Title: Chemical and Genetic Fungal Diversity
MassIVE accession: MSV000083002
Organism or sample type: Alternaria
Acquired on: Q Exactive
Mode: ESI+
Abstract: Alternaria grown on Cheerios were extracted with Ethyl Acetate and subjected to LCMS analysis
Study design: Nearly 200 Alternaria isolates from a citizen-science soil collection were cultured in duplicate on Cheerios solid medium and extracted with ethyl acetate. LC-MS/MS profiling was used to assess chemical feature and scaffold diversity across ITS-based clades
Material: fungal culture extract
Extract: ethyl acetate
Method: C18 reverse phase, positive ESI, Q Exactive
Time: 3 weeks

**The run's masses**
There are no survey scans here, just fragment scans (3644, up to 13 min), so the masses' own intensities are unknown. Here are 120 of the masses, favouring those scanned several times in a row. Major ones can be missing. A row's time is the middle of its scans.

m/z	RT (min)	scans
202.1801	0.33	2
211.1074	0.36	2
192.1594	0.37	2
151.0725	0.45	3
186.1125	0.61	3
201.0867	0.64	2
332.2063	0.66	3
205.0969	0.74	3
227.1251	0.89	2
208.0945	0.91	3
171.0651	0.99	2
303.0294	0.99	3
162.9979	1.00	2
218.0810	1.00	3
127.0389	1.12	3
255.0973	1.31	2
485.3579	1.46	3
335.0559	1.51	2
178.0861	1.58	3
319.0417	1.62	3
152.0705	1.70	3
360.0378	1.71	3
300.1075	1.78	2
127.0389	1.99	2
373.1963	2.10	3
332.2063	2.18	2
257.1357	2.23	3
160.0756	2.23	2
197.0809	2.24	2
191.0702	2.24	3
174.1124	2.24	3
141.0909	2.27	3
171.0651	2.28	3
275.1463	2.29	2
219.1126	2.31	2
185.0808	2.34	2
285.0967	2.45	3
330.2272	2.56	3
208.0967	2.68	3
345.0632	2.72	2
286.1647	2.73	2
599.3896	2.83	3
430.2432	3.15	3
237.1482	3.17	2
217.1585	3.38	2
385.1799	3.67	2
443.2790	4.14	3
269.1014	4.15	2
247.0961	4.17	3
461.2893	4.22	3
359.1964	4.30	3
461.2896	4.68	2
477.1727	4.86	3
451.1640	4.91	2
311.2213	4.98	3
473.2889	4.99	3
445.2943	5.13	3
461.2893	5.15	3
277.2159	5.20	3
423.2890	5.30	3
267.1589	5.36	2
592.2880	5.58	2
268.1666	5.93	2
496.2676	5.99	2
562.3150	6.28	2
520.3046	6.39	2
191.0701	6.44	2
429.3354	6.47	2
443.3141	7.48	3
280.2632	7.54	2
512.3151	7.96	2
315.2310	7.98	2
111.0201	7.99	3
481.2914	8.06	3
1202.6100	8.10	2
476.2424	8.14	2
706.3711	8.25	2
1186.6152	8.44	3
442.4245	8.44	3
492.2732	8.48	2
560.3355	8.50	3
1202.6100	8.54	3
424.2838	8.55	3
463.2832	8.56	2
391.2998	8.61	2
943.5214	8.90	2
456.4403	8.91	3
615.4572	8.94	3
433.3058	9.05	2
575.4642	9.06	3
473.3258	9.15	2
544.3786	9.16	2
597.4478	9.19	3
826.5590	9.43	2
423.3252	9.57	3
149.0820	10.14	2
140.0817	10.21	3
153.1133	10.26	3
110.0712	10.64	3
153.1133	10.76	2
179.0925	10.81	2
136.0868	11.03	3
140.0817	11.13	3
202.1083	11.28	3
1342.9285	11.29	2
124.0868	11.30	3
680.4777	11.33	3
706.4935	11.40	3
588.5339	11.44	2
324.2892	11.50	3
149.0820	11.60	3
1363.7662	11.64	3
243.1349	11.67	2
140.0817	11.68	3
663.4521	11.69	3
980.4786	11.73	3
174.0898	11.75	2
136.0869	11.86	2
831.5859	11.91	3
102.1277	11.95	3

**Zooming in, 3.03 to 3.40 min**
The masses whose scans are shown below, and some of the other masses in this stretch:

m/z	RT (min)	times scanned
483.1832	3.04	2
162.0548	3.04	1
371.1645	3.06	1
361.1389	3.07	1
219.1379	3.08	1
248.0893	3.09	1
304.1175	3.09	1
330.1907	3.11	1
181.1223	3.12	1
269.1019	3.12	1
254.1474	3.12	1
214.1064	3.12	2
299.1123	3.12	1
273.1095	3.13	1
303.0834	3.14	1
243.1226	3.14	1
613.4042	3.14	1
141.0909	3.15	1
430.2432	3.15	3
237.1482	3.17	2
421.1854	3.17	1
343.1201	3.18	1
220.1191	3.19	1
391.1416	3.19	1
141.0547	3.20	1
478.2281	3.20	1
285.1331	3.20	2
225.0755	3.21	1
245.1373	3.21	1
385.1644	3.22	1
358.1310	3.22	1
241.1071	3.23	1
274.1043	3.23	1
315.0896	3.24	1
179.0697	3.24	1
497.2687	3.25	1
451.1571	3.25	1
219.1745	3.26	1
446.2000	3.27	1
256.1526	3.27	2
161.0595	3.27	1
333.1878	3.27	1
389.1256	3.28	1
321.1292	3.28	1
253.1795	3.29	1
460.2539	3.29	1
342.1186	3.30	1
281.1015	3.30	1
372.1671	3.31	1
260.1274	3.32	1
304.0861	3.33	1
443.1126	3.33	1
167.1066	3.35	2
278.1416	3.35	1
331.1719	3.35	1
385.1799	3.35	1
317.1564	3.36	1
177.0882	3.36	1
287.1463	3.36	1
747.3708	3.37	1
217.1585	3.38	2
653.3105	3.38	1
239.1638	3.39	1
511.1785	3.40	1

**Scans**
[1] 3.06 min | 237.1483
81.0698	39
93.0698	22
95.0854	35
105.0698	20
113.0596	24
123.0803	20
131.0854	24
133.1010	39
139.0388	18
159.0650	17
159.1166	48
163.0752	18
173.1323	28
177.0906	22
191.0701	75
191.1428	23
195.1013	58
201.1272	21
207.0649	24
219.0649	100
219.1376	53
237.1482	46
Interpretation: Composition C14H21O3+; not identified further. (p = 1.00).
Assigned peaks: 237.1482 = C14H21O3+ (precursor) | 219.1376 = C14H19O2+ (loss of H2O) | 201.1272 = C14H17O+ (loss of 2 H2O) | 195.1013 = C11H15O3+ (loss of C3H6) | 191.1428 = C13H19O+ (loss of CH2O2) | 177.0906 = C11H13O2+ (loss of C3H8O) | 173.1323 = C13H17+ (loss of CH2O2 + H2O) | 163.0752 = C10H11O2+ (loss of C4H10O) | 159.1166 = C12H15+ (loss of C2H6O3) | 139.0388 = C7H7O3+ (loss of C7H14) | 133.1010 = C10H13+ | 131.0854 = C10H11+ | 123.0803 = C8H11O+ | 113.0596 = C6H9O2+ | 105.0698 = C8H9+ | 95.0854 = C7H11+ | 93.0698 = C7H9+ | 81.0698 = C6H9+

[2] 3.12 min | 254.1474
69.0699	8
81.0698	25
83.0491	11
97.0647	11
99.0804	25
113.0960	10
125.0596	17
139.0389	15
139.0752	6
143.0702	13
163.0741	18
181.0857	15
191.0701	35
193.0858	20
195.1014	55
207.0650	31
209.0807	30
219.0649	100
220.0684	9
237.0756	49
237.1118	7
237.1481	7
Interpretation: Small ions: 143.0702 C7H11O3+, 113.0960 C7H13O+, 99.0804 C6H11O+, 97.0647 C6H9O+, 83.0491 C5H7O+, 81.0698 C6H9+, 69.0699 C5H9+. No confident formula. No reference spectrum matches.

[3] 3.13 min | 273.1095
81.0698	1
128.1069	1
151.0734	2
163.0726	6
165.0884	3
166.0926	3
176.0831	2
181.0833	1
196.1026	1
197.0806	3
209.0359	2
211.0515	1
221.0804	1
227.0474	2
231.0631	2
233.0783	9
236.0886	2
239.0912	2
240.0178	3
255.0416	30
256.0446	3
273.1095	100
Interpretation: Composition C14H18NaO4+; not identified further. Another ion of the same compound would help confirm this.

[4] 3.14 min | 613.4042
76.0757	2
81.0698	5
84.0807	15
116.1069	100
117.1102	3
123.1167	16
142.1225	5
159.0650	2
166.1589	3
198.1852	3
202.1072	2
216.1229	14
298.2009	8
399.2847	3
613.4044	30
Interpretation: Ion formula probably C32H57N2O9+. (p = 0.78).
Assigned peaks: 613.4044 = C32H57N2O9+ (precursor) | 298.2009 = C16H28NO4+ | 216.1229 = C10H18NO4+ | 142.1225 = C8H16NO+ | 123.1167 = C9H15+ | 116.1069 = C6H14NO+ | 84.0807 = C5H10N+ | 81.0698 = C6H9+

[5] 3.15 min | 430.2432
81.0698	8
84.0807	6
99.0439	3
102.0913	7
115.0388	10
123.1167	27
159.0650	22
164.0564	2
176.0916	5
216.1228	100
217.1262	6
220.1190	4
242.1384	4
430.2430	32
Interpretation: [M+H]+ of C21H35NO8, probably COC(=O)CCC(=O)OCCN1C(C)(C)CC(OC(=O)CCC(=O)OC)CC1(C)C. (p = 0.78). Class: Carboxylic acids and derivatives.
Assigned peaks: 430.2430 = C21H36NO8+ (precursor) | 242.1384 = C12H20NO4+ | 216.1228 = C10H18NO4+ | 176.0916 = C7H14NO4+ | 159.0650 = C7H11O4+ (piece *CCOC(=O)CCC(=O)OC) | 123.1167 = C9H15+ | 115.0388 = C5H7O3+ (piece *C(=O)CCC(=O)OC) | 102.0913 = C5H12NO+ | 84.0807 = C5H10N+ tetrahydropyridinium (piperidine type) | 81.0698 = C6H9+
Chance of each structure for C21H35NO8 [M+H]+: 0.78 COC(=O)CCC(=O)OCCN1C(C)(C)CC(OC(=O)CCC(=O)OC)CC1(C)C | 0.22 something else

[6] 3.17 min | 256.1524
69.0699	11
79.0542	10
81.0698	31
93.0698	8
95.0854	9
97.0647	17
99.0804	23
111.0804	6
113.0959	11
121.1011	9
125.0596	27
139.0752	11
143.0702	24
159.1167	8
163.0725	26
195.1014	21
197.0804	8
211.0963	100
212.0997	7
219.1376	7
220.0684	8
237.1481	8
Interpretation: Small ions: 143.0702 C7H11O3+, 139.0752 C8H11O2+, 125.0596 C7H9O2+, 113.0959 C7H13O+, 111.0804 C7H11O+, 99.0804 C6H11O+, 97.0647 C6H9O+, 95.0854 C7H11+, 93.0698 C7H9+, 81.0698 C6H9+, 79.0542 C6H7+, 69.0699 C5H9+. No confident formula. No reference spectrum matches.

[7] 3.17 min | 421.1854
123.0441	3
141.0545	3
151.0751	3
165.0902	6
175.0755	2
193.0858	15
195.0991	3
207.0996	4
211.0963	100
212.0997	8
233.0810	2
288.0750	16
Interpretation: Ion formula probably C22H29O8+. (p = 0.83).
Assigned peaks: 211.0963 = C11H15O4+ | 193.0858 = C11H13O3+ | 165.0902 = C10H13O2+

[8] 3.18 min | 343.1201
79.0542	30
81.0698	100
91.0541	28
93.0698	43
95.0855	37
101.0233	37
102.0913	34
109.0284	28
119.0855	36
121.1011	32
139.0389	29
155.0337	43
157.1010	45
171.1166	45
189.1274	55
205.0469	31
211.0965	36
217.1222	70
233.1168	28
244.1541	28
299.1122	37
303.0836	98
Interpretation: Small ions: 171.1166 C13H15+, 157.1010 C12H13+, 155.0337 C7H7O4+, 139.0389 C7H7O3+, 119.0855 C9H11+, 109.0284 C6H5O2+, 102.0913 C5H12NO+, 101.0233 C4H5O3+, 95.0855 C7H11+, 93.0698 C7H9+, 91.0541 C7H7+, 81.0698 C6H9+, 79.0542 C6H7+. Often a marker: 91.0541 (benzyl or tropylium); isomers are possible. No confident formula. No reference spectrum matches.

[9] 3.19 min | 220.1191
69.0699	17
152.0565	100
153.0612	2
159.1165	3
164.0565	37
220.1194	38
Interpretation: Likely formula C10H13N5O ([M+H]+, ion C10H14N5O+). (p = 0.97).
Assigned peaks: 220.1194 = C10H14N5O+ (precursor) | 164.0565 = C6H6N5O+ (loss of C4H8) | 152.0565 = C5H6N5O+ (loss of C5H8) | 69.0699 = C5H9+
Chance of each structure for C10H13N5O [M+H]+: 0.42 8-oxo-isopentenyladenine, CC(C)=CCNc1ncnc2[nH]c(=O)[nH]c12 | 0.18 6-(3-methylbut-2-enylimino)-3,5-dihydropurin-2-one, CC(C)=CCN=C1NC(=O)NC2=NC=NC21 | 0.40 something else

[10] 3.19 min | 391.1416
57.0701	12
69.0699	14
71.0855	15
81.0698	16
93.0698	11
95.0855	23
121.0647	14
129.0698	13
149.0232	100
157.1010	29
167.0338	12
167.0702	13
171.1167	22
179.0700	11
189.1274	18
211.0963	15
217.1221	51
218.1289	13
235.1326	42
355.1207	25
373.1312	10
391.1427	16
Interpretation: Ion formula probably C20H24ClN2O4+. (p = 0.59).
Assigned peaks: 391.1427 = C20H24ClN2O4+ (precursor) | 373.1312 = C20H22ClN2O3+ (loss of H2O) | 355.1207 = C20H20ClN2O2+ (loss of 2 H2O) | 235.1326 = C14H19O3+ | 218.1289 = C14H18O2+• | 217.1221 = C14H17O2+ | 211.0963 = C11H15O4+ | 189.1274 = C13H17O+ | 179.0700 = C10H11O3+ | 171.1167 = C13H15+ | 167.0702 = C9H11O3+ | 167.0338 = C8H7O4+ | 157.1010 = C12H13+ | 149.0232 = C8H5O3+ | 129.0698 = C10H9+ | 121.0647 = C8H9O+ | 95.0855 = C7H11+ | 93.0698 = C7H9+ | 81.0698 = C6H9+ | 71.0855 = C5H11+ | 69.0699 = C5H9+ | 57.0701 = C4H9+

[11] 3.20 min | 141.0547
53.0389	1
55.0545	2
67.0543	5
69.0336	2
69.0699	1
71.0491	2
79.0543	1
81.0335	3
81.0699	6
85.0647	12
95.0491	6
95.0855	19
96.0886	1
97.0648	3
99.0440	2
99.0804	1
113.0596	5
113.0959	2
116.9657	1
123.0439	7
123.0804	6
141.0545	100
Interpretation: Composition C7H9O3+; not identified further. (p = 1.00).
Assigned peaks: 141.0545 = C7H9O3+ (precursor) | 123.0439 = C7H7O2+ (loss of H2O) | 113.0596 = C6H9O2+ (loss of CO) | 99.0440 = C5H7O2+ (loss of C2H2O) | 97.0648 = C6H9O+ (loss of CO2) | 95.0491 = C6H7O+ (loss of CH2O2) | 85.0647 = C5H9O+ (loss of C2O2) | 81.0335 = C5H5O+ (loss of C2H4O2) | 79.0543 = C6H7+ (loss of CH2O3) | 71.0491 = C4H7O+ (loss of C3H2O2) | 69.0699 = C5H9+ (loss of C2O3) | 69.0336 = C4H5O+ (loss of C3H4O2) | 67.0543 = C5H7+ (loss of C2H2O3) | 55.0545 = C4H7+ (loss of C3H2O3) | 53.0389 = C4H5+ (loss of C3H4O3)

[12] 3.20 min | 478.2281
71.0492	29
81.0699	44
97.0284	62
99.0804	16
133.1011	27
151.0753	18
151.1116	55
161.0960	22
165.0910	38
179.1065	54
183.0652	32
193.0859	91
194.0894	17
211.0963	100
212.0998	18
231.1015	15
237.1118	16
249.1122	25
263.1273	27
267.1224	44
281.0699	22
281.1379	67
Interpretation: Ion formula probably C21H36NO11+. (p = 0.83).
Assigned peaks: 281.1379 = C15H21O5+ | 267.1224 = C14H19O5+ | 249.1122 = C14H17O4+ | 237.1118 = C13H17O4+ | 231.1015 = C14H15O3+ | 211.0963 = C11H15O4+ | 193.0859 = C11H13O3+ | 183.0652 = C9H11O4+ | 179.1065 = C11H15O2+ | 165.0910 = C10H13O2+ | 161.0960 = C11H13O+ | 151.1116 = C10H15O+ | 151.0753 = C9H11O2+ | 133.1011 = C10H13+ | 99.0804 = C6H11O+ | 97.0284 = C5H5O2+ | 81.0699 = C6H9+ | 71.0492 = C4H7O+

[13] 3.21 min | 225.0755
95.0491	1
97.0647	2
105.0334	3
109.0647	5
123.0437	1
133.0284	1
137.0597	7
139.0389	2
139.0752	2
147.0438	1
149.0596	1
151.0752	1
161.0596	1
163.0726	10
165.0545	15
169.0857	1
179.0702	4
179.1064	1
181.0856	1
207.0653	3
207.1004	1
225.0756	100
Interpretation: Likely formula C11H12O5 ([M+H]+, ion C11H13O5+). (p = 0.83).
Assigned peaks: 225.0756 = C11H13O5+ (precursor) | 207.0653 = C11H11O4+ (loss of H2O) | 181.0856 = C10H13O3+ (loss of CO2) | 179.0702 = C10H11O3+ (loss of CH2O2) | 169.0857 = C9H13O3+ (loss of C2O2) | 165.0545 = C9H9O3+ (loss of C2H4O2) | 161.0596 = C10H9O2+ (loss of CH2O2 + H2O) | 151.0752 = C9H11O2+ (loss of C2H2O3) | 149.0596 = C9H9O2+ (loss of C2H4O3) | 147.0438 = C9H7O2+ (loss of C2H6O3) | 139.0752 = C8H11O2+ (loss of C3H2O3) | 139.0389 = C7H7O3+ (loss of C4H6O2) | 137.0597 = C8H9O2+ (loss of C3H4O3) | 133.0284 = C8H5O2+ (loss of C3H8O3) | 123.0437 = C7H7O2+ | 109.0647 = C7H9O+ | 105.0334 = C7H5O+ | 97.0647 = C6H9O+ | 95.0491 = C6H7O+

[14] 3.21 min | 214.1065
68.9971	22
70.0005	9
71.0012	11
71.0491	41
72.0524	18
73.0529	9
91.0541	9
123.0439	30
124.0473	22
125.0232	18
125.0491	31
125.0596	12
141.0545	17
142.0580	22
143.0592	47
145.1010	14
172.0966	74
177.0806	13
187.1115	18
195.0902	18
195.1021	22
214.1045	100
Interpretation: Composition C10H16NO4+; not identified further. This scan alone may not settle the call.

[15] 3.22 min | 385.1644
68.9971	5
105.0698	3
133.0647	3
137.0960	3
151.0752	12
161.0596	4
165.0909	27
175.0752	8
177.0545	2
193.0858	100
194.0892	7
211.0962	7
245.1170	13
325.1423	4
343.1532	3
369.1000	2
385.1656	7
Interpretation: Precursor ion composition C22H25O6+; no structure assigned.
Assigned peaks: 385.1656 = C22H25O6+ (precursor) | 245.1170 = C15H17O3+ | 211.0962 = C11H15O4+ | 193.0858 = C11H13O3+ | 175.0752 = C11H11O2+ | 165.0909 = C10H13O2+ | 151.0752 = C9H11O2+ | 68.9971 = C3HO2+

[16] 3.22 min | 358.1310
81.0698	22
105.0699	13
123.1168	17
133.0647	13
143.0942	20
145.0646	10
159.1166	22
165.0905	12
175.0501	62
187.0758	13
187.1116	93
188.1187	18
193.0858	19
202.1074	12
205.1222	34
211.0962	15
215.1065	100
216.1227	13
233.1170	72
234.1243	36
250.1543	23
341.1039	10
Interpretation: Precursor loses NH3 to 341.1039. Small ions: 159.1166 C12H15+, 123.1168 C9H15+, 105.0699 C8H9+, 81.0698 C6H9+. Ranked ion formulas (unconfirmed): C16H24NO6S+ 0.30. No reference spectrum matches.

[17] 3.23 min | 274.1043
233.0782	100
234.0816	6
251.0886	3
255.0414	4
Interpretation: Likely formula C13H17NO4 ([M+Na]+, ion C13H17NNaO4+). This scan alone may not settle the call. (p = 0.82).
Assigned peaks: 233.0782 = C11H14NaO4+ (loss of C2H3N)

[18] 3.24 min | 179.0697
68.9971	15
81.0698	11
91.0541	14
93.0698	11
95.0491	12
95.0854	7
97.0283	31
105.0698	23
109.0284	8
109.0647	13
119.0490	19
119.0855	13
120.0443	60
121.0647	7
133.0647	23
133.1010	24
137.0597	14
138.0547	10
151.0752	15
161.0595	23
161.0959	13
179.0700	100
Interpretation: Composition C10H11O3+; not identified further. (p = 1.00).
Assigned peaks: 179.0700 = C10H11O3+ (precursor) | 161.0595 = C10H9O2+ (loss of H2O) | 151.0752 = C9H11O2+ (loss of CO) | 137.0597 = C8H9O2+ (loss of C2H2O) | 133.0647 = C9H9O+ (loss of CH2O2) | 121.0647 = C8H9O+ (loss of C2H2O2) | 119.0490 = C8H7O+ (loss of C2H4O2) | 109.0647 = C7H9O+ (loss of C3H2O2) | 109.0284 = C6H5O2+ (loss of C4H6O) | 105.0698 = C8H9+ (loss of C2H2O3) | 97.0283 = C5H5O2+ (loss of C5H6O) | 95.0854 = C7H11+ (loss of C3O3) | 95.0491 = C6H7O+ (loss of C4H4O2) | 93.0698 = C7H9+ (loss of C3H2O3) | 91.0541 = C7H7+ (loss of C3H4O3) | 81.0698 = C6H9+ (loss of C4H2O3) | 68.9971 = C3HO2+

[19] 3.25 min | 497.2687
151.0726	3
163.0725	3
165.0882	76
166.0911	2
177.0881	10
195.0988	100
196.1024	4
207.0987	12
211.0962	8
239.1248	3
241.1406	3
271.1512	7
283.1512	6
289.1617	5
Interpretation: No confident formula. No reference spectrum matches.

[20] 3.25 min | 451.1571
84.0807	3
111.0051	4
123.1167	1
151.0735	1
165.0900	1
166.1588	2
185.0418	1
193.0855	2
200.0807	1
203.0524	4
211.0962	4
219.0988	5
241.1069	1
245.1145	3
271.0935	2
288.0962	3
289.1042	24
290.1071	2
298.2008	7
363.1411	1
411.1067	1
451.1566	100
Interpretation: Precursor loses C6H10O5 to 289.1042. Small ions: 166.1588 C11H20N+, 123.1167 C9H15+, 84.0807 C5H10N+. No confident formula. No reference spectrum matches.

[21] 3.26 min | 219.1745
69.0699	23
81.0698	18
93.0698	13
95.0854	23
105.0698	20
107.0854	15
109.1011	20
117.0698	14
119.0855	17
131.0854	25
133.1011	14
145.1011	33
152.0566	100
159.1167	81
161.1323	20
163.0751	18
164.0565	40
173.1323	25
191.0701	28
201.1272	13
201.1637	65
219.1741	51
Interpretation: Composition C15H23O+; not identified further. (p = 0.99).
Assigned peaks: 219.1741 = C15H23O+ (precursor) | 201.1637 = C15H21+ (loss of H2O) | 173.1323 = C13H17+ (loss of C2H6O) | 161.1323 = C12H17+ (loss of C3H6O) | 159.1167 = C12H15+ (loss of C3H8O) | 145.1011 = C11H13+ (loss of C4H10O) | 133.1011 = C10H13+ (loss of C5H10O) | 131.0854 = C10H11+ (loss of C5H12O) | 119.0855 = C9H11+ | 117.0698 = C9H9+ | 109.1011 = C8H13+ | 107.0854 = C8H11+ | 105.0698 = C8H9+ | 95.0854 = C7H11+ | 93.0698 = C7H9+ | 81.0698 = C6H9+ | 69.0699 = C5H9+

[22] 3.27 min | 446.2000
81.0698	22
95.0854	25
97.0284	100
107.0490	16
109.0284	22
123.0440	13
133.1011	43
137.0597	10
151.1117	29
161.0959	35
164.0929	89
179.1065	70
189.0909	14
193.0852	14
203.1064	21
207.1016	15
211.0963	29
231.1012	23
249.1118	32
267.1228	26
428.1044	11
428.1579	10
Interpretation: Ion formula probably C20H32NO10+. Another ion of the same compound would help confirm this. (p = 0.62).
Assigned peaks: 267.1228 = C14H19O5+ | 249.1118 = C14H17O4+ | 231.1012 = C14H15O3+ | 211.0963 = C11H15O4+ | 207.1016 = C12H15O3+ | 203.1064 = C13H15O2+ | 193.0852 = C11H13O3+ | 189.0909 = C12H13O2+ | 179.1065 = C11H15O2+ | 161.0959 = C11H13O+ | 151.1117 = C10H15O+ | 137.0597 = C8H9O2+ | 133.1011 = C10H13+ | 123.0440 = C7H7O2+ | 109.0284 = C6H5O2+ | 107.0490 = C7H7O+ | 97.0284 = C5H5O2+ | 95.0854 = C7H11+ | 81.0698 = C6H9+

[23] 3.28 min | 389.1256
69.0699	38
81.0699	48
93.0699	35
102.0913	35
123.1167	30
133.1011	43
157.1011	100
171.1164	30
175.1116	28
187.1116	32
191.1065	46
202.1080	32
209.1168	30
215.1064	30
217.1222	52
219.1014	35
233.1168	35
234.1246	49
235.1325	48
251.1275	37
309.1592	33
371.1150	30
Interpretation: Precursor loses H2O to 371.1150. Ranked ion formulas (unconfirmed): C20H22ClN2O4+ 0.64. The first would be C20H21ClN2O4 as [M+H]+. Assuming C20H22ClN2O4+: assigned ions: 371.1150 C20H20ClN2O3+, 309.1592 C19H21N2O2+, 251.1275 C14H19O4+, 235.1325 C14H19O3+, 233.1168 C14H17O3+, 219.1014 C13H15O3+, 217.1222 C14H17O2+, 215.1064 C14H15O2+, 209.1168 C12H17O3+, 202.1080 C9H16NO4+, 191.1065 C12H15O2+, 187.1116 C13H15O+, 175.1116 C12H15O+, 171.1164 C13H15+, 157.1011 C12H13+, 133.1011 C10H13+, 123.1167 C9H15+, 102.0913 C5H12NO+, 93.0699 C7H9+, 81.0699 C6H9+, 69.0699 C5H9+. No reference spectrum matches.

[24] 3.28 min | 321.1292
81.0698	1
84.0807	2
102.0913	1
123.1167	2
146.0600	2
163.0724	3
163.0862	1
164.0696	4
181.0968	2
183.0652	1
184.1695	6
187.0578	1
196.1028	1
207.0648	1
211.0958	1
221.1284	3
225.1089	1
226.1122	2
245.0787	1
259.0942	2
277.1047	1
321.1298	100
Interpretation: Small ions: 123.1167 C9H15+, 102.0913 C5H12NO+, 84.0807 C5H10N+, 81.0698 C6H9+. Often a marker: 84.0807 (lysine or pipecolate immonium); isomers are possible. No confident formula. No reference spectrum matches.

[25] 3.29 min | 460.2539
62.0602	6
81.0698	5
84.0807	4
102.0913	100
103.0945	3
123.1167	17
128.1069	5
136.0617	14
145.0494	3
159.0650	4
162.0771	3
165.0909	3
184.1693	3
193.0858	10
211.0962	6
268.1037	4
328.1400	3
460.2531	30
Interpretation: Likely formula C22H37NO9 ([M+H]+, ion C22H38NO9+). This scan alone may not settle the call. (p = 0.71).
Assigned peaks: 460.2531 = C22H38NO9+ (precursor) | 211.0962 = C11H15O4+ | 193.0858 = C11H13O3+ | 159.0650 = C7H11O4+ | 128.1069 = C7H14NO+ | 123.1167 = C9H15+ | 102.0913 = C5H12NO+ | 84.0807 = C5H10N+ | 81.0698 = C6H9+ | 62.0602 = C2H8NO+
Chance of each structure for C22H37NO9 [M+H]+: 0.11 COC(=O)CCC(=O)OCCOC(=O)CCC(=O)OCCN1C(C)(C)CC(O)CC1(C)C (in silico) | 0.89 something else

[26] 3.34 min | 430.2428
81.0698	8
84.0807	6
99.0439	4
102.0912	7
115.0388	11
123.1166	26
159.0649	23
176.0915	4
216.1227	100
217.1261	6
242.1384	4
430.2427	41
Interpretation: [M+H]+ of C21H35NO8, probably COC(=O)CCC(=O)OCCN1C(C)(C)CC(OC(=O)CCC(=O)OC)CC1(C)C. (p = 0.78).
Assigned peaks: 430.2427 = C21H36NO8+ (precursor) | 242.1384 = C12H20NO4+ | 216.1227 = C10H18NO4+ | 176.0915 = C7H14NO4+ | 159.0649 = C7H11O4+ (piece *CCOC(=O)CCC(=O)OC) | 123.1166 = C9H15+ | 115.0388 = C5H7O3+ (piece *C(=O)CCC(=O)OC) | 102.0912 = C5H12NO+ | 84.0807 = C5H10N+ tetrahydropyridinium (piperidine type) | 81.0698 = C6H9+
Chance of each structure for C21H35NO8 [M+H]+: 0.78 COC(=O)CCC(=O)OCCN1C(C)(C)CC(OC(=O)CCC(=O)OC)CC1(C)C | 0.22 something else

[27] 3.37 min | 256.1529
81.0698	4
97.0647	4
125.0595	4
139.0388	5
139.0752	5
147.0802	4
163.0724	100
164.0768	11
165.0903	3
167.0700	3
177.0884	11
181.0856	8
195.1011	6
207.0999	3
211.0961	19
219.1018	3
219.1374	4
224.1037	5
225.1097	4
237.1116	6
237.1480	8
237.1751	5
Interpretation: Ion formula probably C13H22NO4+. This scan alone may not settle the call. Much of the strong signal is not assigned to this ion.

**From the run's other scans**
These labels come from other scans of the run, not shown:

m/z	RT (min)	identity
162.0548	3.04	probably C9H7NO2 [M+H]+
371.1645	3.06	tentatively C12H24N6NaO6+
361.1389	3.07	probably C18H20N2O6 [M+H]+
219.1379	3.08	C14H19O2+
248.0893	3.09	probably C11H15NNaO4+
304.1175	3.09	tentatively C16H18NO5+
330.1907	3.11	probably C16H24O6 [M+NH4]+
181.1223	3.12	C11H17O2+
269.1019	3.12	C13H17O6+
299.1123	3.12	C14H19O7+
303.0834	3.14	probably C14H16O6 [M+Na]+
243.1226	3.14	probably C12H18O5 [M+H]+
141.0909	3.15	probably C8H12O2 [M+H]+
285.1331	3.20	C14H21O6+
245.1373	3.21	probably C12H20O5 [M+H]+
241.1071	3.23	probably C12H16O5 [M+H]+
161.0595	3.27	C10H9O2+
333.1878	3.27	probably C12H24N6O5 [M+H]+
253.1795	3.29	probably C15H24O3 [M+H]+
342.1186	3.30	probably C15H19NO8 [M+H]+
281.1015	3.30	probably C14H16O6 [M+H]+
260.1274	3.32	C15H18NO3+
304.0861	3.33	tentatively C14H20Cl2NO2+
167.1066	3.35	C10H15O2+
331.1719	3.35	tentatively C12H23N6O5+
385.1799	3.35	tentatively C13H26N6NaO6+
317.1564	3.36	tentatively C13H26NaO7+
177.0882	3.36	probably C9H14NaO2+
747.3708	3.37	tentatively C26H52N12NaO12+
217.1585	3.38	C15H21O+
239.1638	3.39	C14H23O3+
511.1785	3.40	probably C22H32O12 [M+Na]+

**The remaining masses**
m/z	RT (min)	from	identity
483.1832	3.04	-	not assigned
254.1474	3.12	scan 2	not assigned
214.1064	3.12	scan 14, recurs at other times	probably C10H16NO4+ (perhaps background, or a peak's tail)
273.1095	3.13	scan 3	probably C14H18NaO4+
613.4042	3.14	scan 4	tentatively C32H57N2O9+
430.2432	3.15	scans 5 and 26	likely COC(=O)CCC(=O)OCCN1C(C)(C)CC(OC(=O)CCC(=O)OC)CC1(C)C, C21H35NO8 [M+H]+, usually a lab contaminant
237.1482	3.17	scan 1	C14H21O3+
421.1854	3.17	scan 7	tentatively C22H29O8+
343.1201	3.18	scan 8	not assigned
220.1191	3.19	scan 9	probably C10H13N5O [M+H]+
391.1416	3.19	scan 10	tentatively C20H24ClN2O4+
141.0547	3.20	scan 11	C7H9O3+
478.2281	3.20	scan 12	tentatively C21H36NO11+
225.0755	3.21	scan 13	probably C11H12O5 [M+H]+
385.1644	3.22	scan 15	C22H25O6+
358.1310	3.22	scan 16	not assigned
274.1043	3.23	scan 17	probably C13H17NO4 [M+Na]+
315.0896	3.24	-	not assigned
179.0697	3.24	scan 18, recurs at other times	C10H11O3+ (perhaps background, or a peak's tail)
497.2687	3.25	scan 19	not assigned
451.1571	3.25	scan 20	not assigned
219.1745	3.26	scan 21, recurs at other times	C15H23O+ (perhaps background, or a peak's tail)
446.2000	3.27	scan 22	tentatively C20H32NO10+
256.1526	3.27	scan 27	tentatively C13H22NO4+ (the spectrum may be mixed)
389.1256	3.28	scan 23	not assigned
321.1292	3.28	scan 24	not assigned
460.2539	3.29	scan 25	probably C22H37NO9 [M+H]+
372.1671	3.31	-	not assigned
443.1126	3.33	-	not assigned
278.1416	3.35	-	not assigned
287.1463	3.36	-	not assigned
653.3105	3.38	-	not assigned